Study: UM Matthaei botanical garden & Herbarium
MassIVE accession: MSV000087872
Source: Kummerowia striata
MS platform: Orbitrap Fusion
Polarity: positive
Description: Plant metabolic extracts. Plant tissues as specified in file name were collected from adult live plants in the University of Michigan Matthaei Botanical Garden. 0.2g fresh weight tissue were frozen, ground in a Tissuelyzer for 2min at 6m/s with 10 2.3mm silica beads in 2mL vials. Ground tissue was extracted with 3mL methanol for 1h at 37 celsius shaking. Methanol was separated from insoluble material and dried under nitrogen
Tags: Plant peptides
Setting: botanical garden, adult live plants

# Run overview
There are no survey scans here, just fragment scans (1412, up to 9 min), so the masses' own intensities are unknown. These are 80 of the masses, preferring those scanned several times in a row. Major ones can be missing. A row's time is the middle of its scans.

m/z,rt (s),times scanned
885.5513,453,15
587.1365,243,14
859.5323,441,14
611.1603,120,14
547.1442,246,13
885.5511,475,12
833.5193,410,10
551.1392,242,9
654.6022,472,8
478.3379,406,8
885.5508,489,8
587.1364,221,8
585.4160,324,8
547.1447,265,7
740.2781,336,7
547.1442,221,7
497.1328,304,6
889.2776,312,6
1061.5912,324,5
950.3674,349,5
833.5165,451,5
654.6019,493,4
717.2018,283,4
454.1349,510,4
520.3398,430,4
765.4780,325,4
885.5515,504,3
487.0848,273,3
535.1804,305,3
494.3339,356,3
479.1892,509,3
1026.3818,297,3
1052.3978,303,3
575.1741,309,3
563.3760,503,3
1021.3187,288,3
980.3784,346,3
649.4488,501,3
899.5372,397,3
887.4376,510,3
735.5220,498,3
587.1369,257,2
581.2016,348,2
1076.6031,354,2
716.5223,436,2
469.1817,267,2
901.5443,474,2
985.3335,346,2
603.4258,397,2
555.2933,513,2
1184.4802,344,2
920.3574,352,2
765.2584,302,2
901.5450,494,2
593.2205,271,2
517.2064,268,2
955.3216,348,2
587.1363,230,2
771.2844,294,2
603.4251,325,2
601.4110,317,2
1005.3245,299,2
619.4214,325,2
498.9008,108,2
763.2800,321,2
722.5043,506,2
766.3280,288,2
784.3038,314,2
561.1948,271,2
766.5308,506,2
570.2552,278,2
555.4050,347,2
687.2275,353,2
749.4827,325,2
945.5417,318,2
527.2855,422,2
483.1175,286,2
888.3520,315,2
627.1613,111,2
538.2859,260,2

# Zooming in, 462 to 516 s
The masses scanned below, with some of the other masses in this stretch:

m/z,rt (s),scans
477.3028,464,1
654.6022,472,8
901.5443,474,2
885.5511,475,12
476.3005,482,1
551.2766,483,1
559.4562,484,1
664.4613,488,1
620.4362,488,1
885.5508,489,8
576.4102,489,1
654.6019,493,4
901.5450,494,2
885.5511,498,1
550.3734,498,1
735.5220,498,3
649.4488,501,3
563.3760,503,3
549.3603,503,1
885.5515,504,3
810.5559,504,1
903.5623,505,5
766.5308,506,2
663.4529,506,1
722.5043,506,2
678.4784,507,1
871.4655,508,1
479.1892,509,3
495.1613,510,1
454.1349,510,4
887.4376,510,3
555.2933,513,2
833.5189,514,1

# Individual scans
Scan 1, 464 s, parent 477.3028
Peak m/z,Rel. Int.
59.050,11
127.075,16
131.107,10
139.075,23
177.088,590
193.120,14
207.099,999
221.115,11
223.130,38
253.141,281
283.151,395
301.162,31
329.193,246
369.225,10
No formula scored well. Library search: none.

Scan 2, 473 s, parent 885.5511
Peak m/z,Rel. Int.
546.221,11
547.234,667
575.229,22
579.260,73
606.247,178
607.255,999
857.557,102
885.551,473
Tentatively Pheophytin-b, C=Cc1c(C)c2cc3nc(c4c5[nH]c(cc6nc(cc1[nH]2)C(C=O)=C6CC)c(C)c5C(=O)C4C(=O)OC)C(CCC(=O)OCC=C(C)CCCC(C)CCCC(C)CCCC(C)C)C3C or a related isomer (C55H72N4O6, [M+H]+). Estimated probability 0.67.
Peak assignments: 885.551 = C55H73N4O6+ precursor; 857.557 = C54H73N4O5+ (loss of CO); 607.255 = C35H35N4O6+; 606.247 = C35H34N4O6+•; 579.260 = C34H35N4O5+; 547.234 = C33H31N4O4+

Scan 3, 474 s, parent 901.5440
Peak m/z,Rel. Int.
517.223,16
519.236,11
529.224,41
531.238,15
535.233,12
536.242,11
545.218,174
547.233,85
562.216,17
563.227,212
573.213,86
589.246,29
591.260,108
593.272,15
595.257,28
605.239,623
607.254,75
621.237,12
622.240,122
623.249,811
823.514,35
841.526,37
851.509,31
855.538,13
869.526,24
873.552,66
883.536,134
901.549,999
Ion formula probably C55H73N4O7+. Estimated probability 0.64.
Structure candidates for C55H72N4O7 [M+H]+, most likely first: C=Cc1c(C)c2cc3nc(c4c5[nH]c(cc6nc(cc1[nH]2)C(C=O)=C6CC)c(C)c5C(=O)C4(O)C(=O)OC)C(CCC(=O)OCC=C(C)CCCC(C)CCCC(C)CCCC(C)C)C3C 0.43; something else 0.57
Peak assignments: 901.549 = C55H73N4O7+ precursor; 883.536 = C55H71N4O6+ (loss of H2O); 873.552 = C54H73N4O6+ (loss of CO); 841.526 = C53H69N4O5+ (loss of C2H4O2); 623.249 = C35H35N4O7+; 607.254 = C35H35N4O6+; 605.239 = C35H33N4O6+; 591.260 = C35H35N4O5+; 573.213 = C34H29N4O5+; 563.227 = C33H31N4O5+; 547.233 = C33H31N4O4+; 545.218 = C33H29N4O4+

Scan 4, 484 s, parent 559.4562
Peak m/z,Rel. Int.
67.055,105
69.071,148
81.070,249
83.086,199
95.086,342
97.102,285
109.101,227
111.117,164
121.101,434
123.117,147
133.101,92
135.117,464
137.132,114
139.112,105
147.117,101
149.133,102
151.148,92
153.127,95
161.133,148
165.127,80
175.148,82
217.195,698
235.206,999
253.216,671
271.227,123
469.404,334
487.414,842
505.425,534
Likely formula C32H62O7 ([M+H]+, ion C32H63O7+). Estimated probability 0.95.
Structure candidates for C32H62O7 [M+H]+, most likely first: O=C(O)CCCCCCCCC(O)CCCCCCOC(=O)CCCCCCCCC(O)CCCCCCO 0.17; O=C(O)CCCCCCCCC(CCCCCCO)OC(=O)CCCCCCCCC(O)CCCCCCO 0.06; something else 0.77
Peak assignments: 505.425 = C32H57O4+ (loss of 3 H2O); 487.414 = C32H55O3+; 469.404 = C32H53O2+; 271.227 = C16H31O3+; 253.216 = C16H29O2+; 235.206 = C16H27O+; 217.195 = C16H25+; 175.148 = C13H19+; 165.127 = C11H17O+; 161.133 = C12H17+; 153.127 = C10H17O+; 151.148 = C11H19+; 149.133 = C11H17+; 147.117 = C11H15+; 139.112 = C9H15O+; 137.132 = C10H17+; 135.117 = C10H15+; 133.101 = C10H13+; 123.117 = C9H15+; 121.101 = C9H13+; 111.117 = C8H15+; 109.101 = C8H13+; 97.102 = C7H13+; 95.086 = C7H11+; 83.086 = C6H11+; 81.070 = C6H9+; 69.071 = C5H9+; 67.055 = C5H7+

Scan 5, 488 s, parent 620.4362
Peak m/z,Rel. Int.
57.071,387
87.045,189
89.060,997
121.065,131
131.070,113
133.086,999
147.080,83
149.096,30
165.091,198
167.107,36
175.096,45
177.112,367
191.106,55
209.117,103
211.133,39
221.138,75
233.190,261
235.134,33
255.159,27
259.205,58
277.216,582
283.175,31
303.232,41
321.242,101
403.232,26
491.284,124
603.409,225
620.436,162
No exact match. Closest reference: Nonoxynol-9, CCCCCCCCCc1ccc(OCCOCCOCCOCCOCCOCCOCCOCCOCCO)cc1 ([M+NH4]+ 634.4525), shifted by -14.0157 (-CH2). That gives C32H58O10 ([M+NH4]+). Likely change: one CH2 fewer (demethylated form or lower homolog). The formula is firmer than the structure.
Peak assignments: 620.436 = C32H62NO10+ precursor; 603.409 = C32H59O10+ (loss of NH3); 491.284 = C24H43O10+; 321.242 = C20H33O3+; 277.216 = C18H29O2+; 259.205 = C18H27O+; 233.190 = C16H25O+; 221.138 = C10H21O5+; 211.133 = C12H19O3+; 209.117 = C12H17O3+; 191.106 = C12H15O2+; 177.112 = C8H17O4+; 175.096 = C8H15O4+; 165.091 = C10H13O2+; 149.096 = C10H13O+; 147.080 = C10H11O+; 133.086 = C6H13O3+; 131.070 = C6H11O3+; 121.065 = C8H9O+; 89.060 = C4H9O2+; 87.045 = C4H7O2+; 57.071 = C4H9+

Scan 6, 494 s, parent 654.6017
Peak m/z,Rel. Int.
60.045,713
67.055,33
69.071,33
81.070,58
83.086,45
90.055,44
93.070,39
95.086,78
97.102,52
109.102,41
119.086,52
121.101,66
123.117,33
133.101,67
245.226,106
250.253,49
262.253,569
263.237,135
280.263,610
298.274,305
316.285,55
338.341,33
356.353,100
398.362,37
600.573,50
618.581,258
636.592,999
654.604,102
Likely formula C40H79NO5 ([M+H]+, ion C40H80NO5+). Estimated probability 1.00.
Peak assignments: 654.604 = C40H80NO5+ precursor; 636.592 = C40H78NO4+ (loss of H2O); 618.581 = C40H76NO3+ (loss of 2 H2O); 600.573 = C40H74NO2+ (loss of 3 H2O); 356.353 = C22H46NO2+; 316.285 = C18H38NO3+; 298.274 = C18H36NO2+; 280.263 = C18H34NO+; 263.237 = C18H31O+; 262.253 = C18H32N+; 250.253 = C17H32N+; 245.226 = C18H29+; 133.101 = C10H13+; 121.101 = C9H13+; 119.086 = C9H11+; 109.102 = C8H13+; 97.102 = C7H13+; 95.086 = C7H11+; 90.055 = C3H8NO2+; 83.086 = C6H11+; 81.070 = C6H9+; 60.045 = C2H6NO+

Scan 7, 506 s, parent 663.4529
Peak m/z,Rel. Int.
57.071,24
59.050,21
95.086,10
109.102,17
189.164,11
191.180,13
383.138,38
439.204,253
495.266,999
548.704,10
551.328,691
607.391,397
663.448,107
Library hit: Tris(2,4-di-tert-butylphenyl)phosphate; C42H63O4P; [M+H]+; CC(C)(C)c1ccc(OP(=O)(Oc2ccc(C(C)(C)C)cc2C(C)(C)C)Oc2ccc(C(C)(C)C)cc2C(C)(C)C)c(C(C)(C)C)c1.
Peak assignments: 663.448 = C42H64O4P+ precursor; 607.391 = C38H56O4P+ (loss of C4H8); 551.328 = C34H48O4P+; 495.266 = C30H40O4P+; 439.204 = C26H32O4P+

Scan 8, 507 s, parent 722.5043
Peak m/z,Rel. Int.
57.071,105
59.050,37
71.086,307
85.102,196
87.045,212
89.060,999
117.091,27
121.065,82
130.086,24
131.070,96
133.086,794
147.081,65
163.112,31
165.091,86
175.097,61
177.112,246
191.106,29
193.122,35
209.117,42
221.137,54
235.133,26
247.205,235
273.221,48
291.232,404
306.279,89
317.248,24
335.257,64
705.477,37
Tentatively CCCCCCCCCc1ccc(OCCOCCOCCOCCOCCOCCOCCOCCOCCOCCOCCO)cc1 or a related isomer (C37H68O12, [M+NH4]+). Estimated probability 0.52.
Structure candidates for C37H68O12 [M+NH4]+, most likely first: CCCCCCCCCc1ccc(OCCOCCOCCOCCOCCOCCOCCOCCOCCOCCOCCO)cc1 0.37; CCCCCCC(C)(C)c1ccc(OCCOCCOCCOCCOCCOCCOCCOCCOCCOCCOCCO)cc1 0.11; CCC(C)CCC(CC)c1ccc(OCCOCCOCCOCCOCCOCCOCCOCCOCCOCCOCCO)cc1 0.06; something else 0.46
Peak assignments: 335.257 = C21H35O3+; 306.279 = C20H36NO+; 291.232 = C19H31O2+; 273.221 = C19H29O+; 247.205 = C17H27O+; 209.117 = C12H17O3+; 177.112 = C8H17O4+; 175.097 = C8H15O4+; 165.091 = C10H13O2+; 147.081 = C10H11O+; 133.086 = C6H13O3+; 131.070 = C6H11O3+; 121.065 = C8H9O+; 89.060 = C4H9O2+; 87.045 = C4H7O2+; 85.102 = C6H13+; 71.086 = C5H11+; 57.071 = C4H9+

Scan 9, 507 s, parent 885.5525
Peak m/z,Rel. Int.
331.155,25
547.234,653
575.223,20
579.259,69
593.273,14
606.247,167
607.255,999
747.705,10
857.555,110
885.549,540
Tentatively Pheophytin-b, C=Cc1c(C)c2cc3nc(c4c5[nH]c(cc6nc(cc1[nH]2)C(C=O)=C6CC)c(C)c5C(=O)C4C(=O)OC)C(CCC(=O)OCC=C(C)CCCC(C)CCCC(C)CCCC(C)C)C3C or a related isomer (C55H72N4O6, [M+H]+). Estimated probability 0.67.
Peak assignments: 885.549 = C55H73N4O6+ precursor; 857.555 = C54H73N4O5+ (loss of CO); 607.255 = C35H35N4O6+; 606.247 = C35H34N4O6+•; 579.259 = C34H35N4O5+; 547.234 = C33H31N4O4+

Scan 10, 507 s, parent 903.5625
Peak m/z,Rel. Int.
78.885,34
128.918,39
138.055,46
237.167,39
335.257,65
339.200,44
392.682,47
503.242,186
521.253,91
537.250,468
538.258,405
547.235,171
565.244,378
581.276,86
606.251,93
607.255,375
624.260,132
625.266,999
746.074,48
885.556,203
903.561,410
Tentatively C=Cc1c(C)c2cc3nc(c4c5nc(cc6[nH]c(cc1[nH]2)c(C)c6CC)C(C)=C5C(=O)OC4(O)C(=O)OC)C(CCC(=O)OCC=C(C)CCCC(C)CCCC(C)CCCC(C)C)C3C or a related isomer (C55H74N4O7, [M+H]+). Estimated probability 0.62. Likely class: Tetrapyrroles and derivatives.
Peak assignments: 903.561 = C55H75N4O7+ precursor; 885.556 = C55H73N4O6+ (loss of H2O); 625.266 = C35H37N4O7+; 624.260 = C35H36N4O7+•; 607.255 = C35H35N4O6+; 606.251 = C37H36NO7+; 581.276 = C34H37N4O5+; 565.244 = C33H33N4O5+; 547.235 = C33H31N4O4+; 537.250 = C32H33N4O4+; 138.055 = C7H8NO2+

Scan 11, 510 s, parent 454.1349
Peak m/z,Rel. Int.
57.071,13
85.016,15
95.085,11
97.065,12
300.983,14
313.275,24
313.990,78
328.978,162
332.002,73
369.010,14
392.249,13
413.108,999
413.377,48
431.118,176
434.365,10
Candidate ion formulas, none certain: C20H24NO11+ 0.73; C24H25ClN3O2S+ 0.08. If right, neutral C20H20O11, [M+NH4]+. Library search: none.

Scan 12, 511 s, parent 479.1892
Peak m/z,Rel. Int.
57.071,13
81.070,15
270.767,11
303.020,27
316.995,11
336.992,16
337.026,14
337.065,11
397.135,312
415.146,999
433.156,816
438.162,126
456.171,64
Candidate ion formulas, none certain: C19H31N2O12+ 0.09. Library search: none.

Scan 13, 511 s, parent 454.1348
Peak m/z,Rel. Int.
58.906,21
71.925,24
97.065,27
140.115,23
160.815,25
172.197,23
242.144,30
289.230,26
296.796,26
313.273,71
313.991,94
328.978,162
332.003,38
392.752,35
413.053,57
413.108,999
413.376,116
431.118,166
Candidate ion formulas, none certain: C20H24NO11+ 0.23. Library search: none.

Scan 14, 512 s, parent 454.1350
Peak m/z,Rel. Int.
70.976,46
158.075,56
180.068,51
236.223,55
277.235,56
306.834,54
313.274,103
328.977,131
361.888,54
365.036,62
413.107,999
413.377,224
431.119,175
Candidate ion formulas, none certain: C20H24NO11+ 0.20. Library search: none.

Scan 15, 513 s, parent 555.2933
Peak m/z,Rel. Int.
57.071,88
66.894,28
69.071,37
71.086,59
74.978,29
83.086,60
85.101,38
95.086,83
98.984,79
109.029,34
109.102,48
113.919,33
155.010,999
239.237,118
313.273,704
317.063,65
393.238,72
[M+H-H2O]+ of LPI 16:0, C25H49O12P. Estimated probability 0.91.
Peak assignments: 317.063 = C9H18O10P+; 313.273 = C19H37O3+; 239.237 = C16H31O+; 155.010 = C3H8O5P+; 109.102 = C8H13+; 98.984 = H4O4P+; 95.086 = C7H11+; 83.086 = C6H11+; 71.086 = C5H11+; 57.071 = C4H9+

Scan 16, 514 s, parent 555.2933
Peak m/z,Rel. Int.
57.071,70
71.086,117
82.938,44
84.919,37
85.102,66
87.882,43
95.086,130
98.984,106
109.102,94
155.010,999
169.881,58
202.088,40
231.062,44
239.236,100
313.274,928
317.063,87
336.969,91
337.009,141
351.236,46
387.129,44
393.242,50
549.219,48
Probably LPI 16:0, C25H49O12P, as [M+H-H2O]+. Estimated probability 0.88.
Peak assignments: 393.242 = C19H38O6P+; 351.236 = C17H35O7+; 317.063 = C9H18O10P+; 313.274 = C19H37O3+; 155.010 = C3H8O5P+; 109.102 = C8H13+; 98.984 = H4O4P+; 95.086 = C7H11+; 85.102 = C6H13+; 71.086 = C5H11+; 57.071 = C4H9+

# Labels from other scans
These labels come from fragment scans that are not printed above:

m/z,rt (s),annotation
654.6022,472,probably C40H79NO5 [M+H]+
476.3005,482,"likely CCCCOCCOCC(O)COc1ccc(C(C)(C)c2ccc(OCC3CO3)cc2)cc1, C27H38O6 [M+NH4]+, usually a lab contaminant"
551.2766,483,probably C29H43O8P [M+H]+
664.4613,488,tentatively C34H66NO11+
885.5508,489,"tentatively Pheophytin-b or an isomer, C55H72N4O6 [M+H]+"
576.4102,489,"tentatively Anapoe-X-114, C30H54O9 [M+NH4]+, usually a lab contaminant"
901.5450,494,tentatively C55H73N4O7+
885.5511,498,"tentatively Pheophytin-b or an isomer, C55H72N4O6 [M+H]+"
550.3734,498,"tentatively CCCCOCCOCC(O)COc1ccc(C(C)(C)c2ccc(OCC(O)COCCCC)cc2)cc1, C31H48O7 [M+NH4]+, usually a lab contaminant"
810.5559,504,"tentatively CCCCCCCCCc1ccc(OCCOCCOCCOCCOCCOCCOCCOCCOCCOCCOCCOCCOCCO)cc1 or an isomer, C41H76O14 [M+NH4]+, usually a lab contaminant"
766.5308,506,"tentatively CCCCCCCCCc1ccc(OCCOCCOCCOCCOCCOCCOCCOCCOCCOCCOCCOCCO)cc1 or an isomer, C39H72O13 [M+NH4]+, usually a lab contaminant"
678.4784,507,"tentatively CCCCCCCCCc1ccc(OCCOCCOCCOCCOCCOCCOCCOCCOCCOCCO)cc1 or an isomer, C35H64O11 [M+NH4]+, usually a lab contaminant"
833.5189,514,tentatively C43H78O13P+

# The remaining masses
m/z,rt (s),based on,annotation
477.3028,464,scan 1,not assigned
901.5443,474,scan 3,tentatively C55H73N4O7+
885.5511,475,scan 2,"tentatively Pheophytin-b or an isomer, C55H72N4O6 [M+H]+"
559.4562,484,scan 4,probably C32H62O7 [M+H]+
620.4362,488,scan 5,probably C32H58O10 [M+NH4]+
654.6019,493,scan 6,probably C40H79NO5 [M+H]+
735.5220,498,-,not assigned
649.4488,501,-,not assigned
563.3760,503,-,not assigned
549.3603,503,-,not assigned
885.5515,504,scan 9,"tentatively Pheophytin-b or an isomer, C55H72N4O6 [M+H]+"
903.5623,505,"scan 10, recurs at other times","tentatively C=Cc1c(C)c2cc3nc(c4c5nc(cc6[nH]c(cc1[nH]2)c(C)c6CC)C(C)=C5C(=O)OC4(O)C(=O)OC)C(CCC(=O)OCC=C(C)CCCC(C)CCCC(C)CCCC(C)C)C3C or an isomer, C55H74N4O7 [M+H]+ (perhaps background, or a peak's tail)"
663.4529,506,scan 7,"putatively Tris(2,4-di-tert-butylphenyl)phosphate, C42H63O4P [M+H]+, usually a lab contaminant"
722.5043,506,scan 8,"tentatively CCCCCCCCCc1ccc(OCCOCCOCCOCCOCCOCCOCCOCCOCCOCCOCCO)cc1 or an isomer, C37H68O12 [M+NH4]+, usually a lab contaminant"
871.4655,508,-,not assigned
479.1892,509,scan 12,not assigned
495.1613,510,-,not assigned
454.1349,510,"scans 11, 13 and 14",not assigned
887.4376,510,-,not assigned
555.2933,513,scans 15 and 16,"LPI 16:0, C25H49O12P [M+H-H2O]+"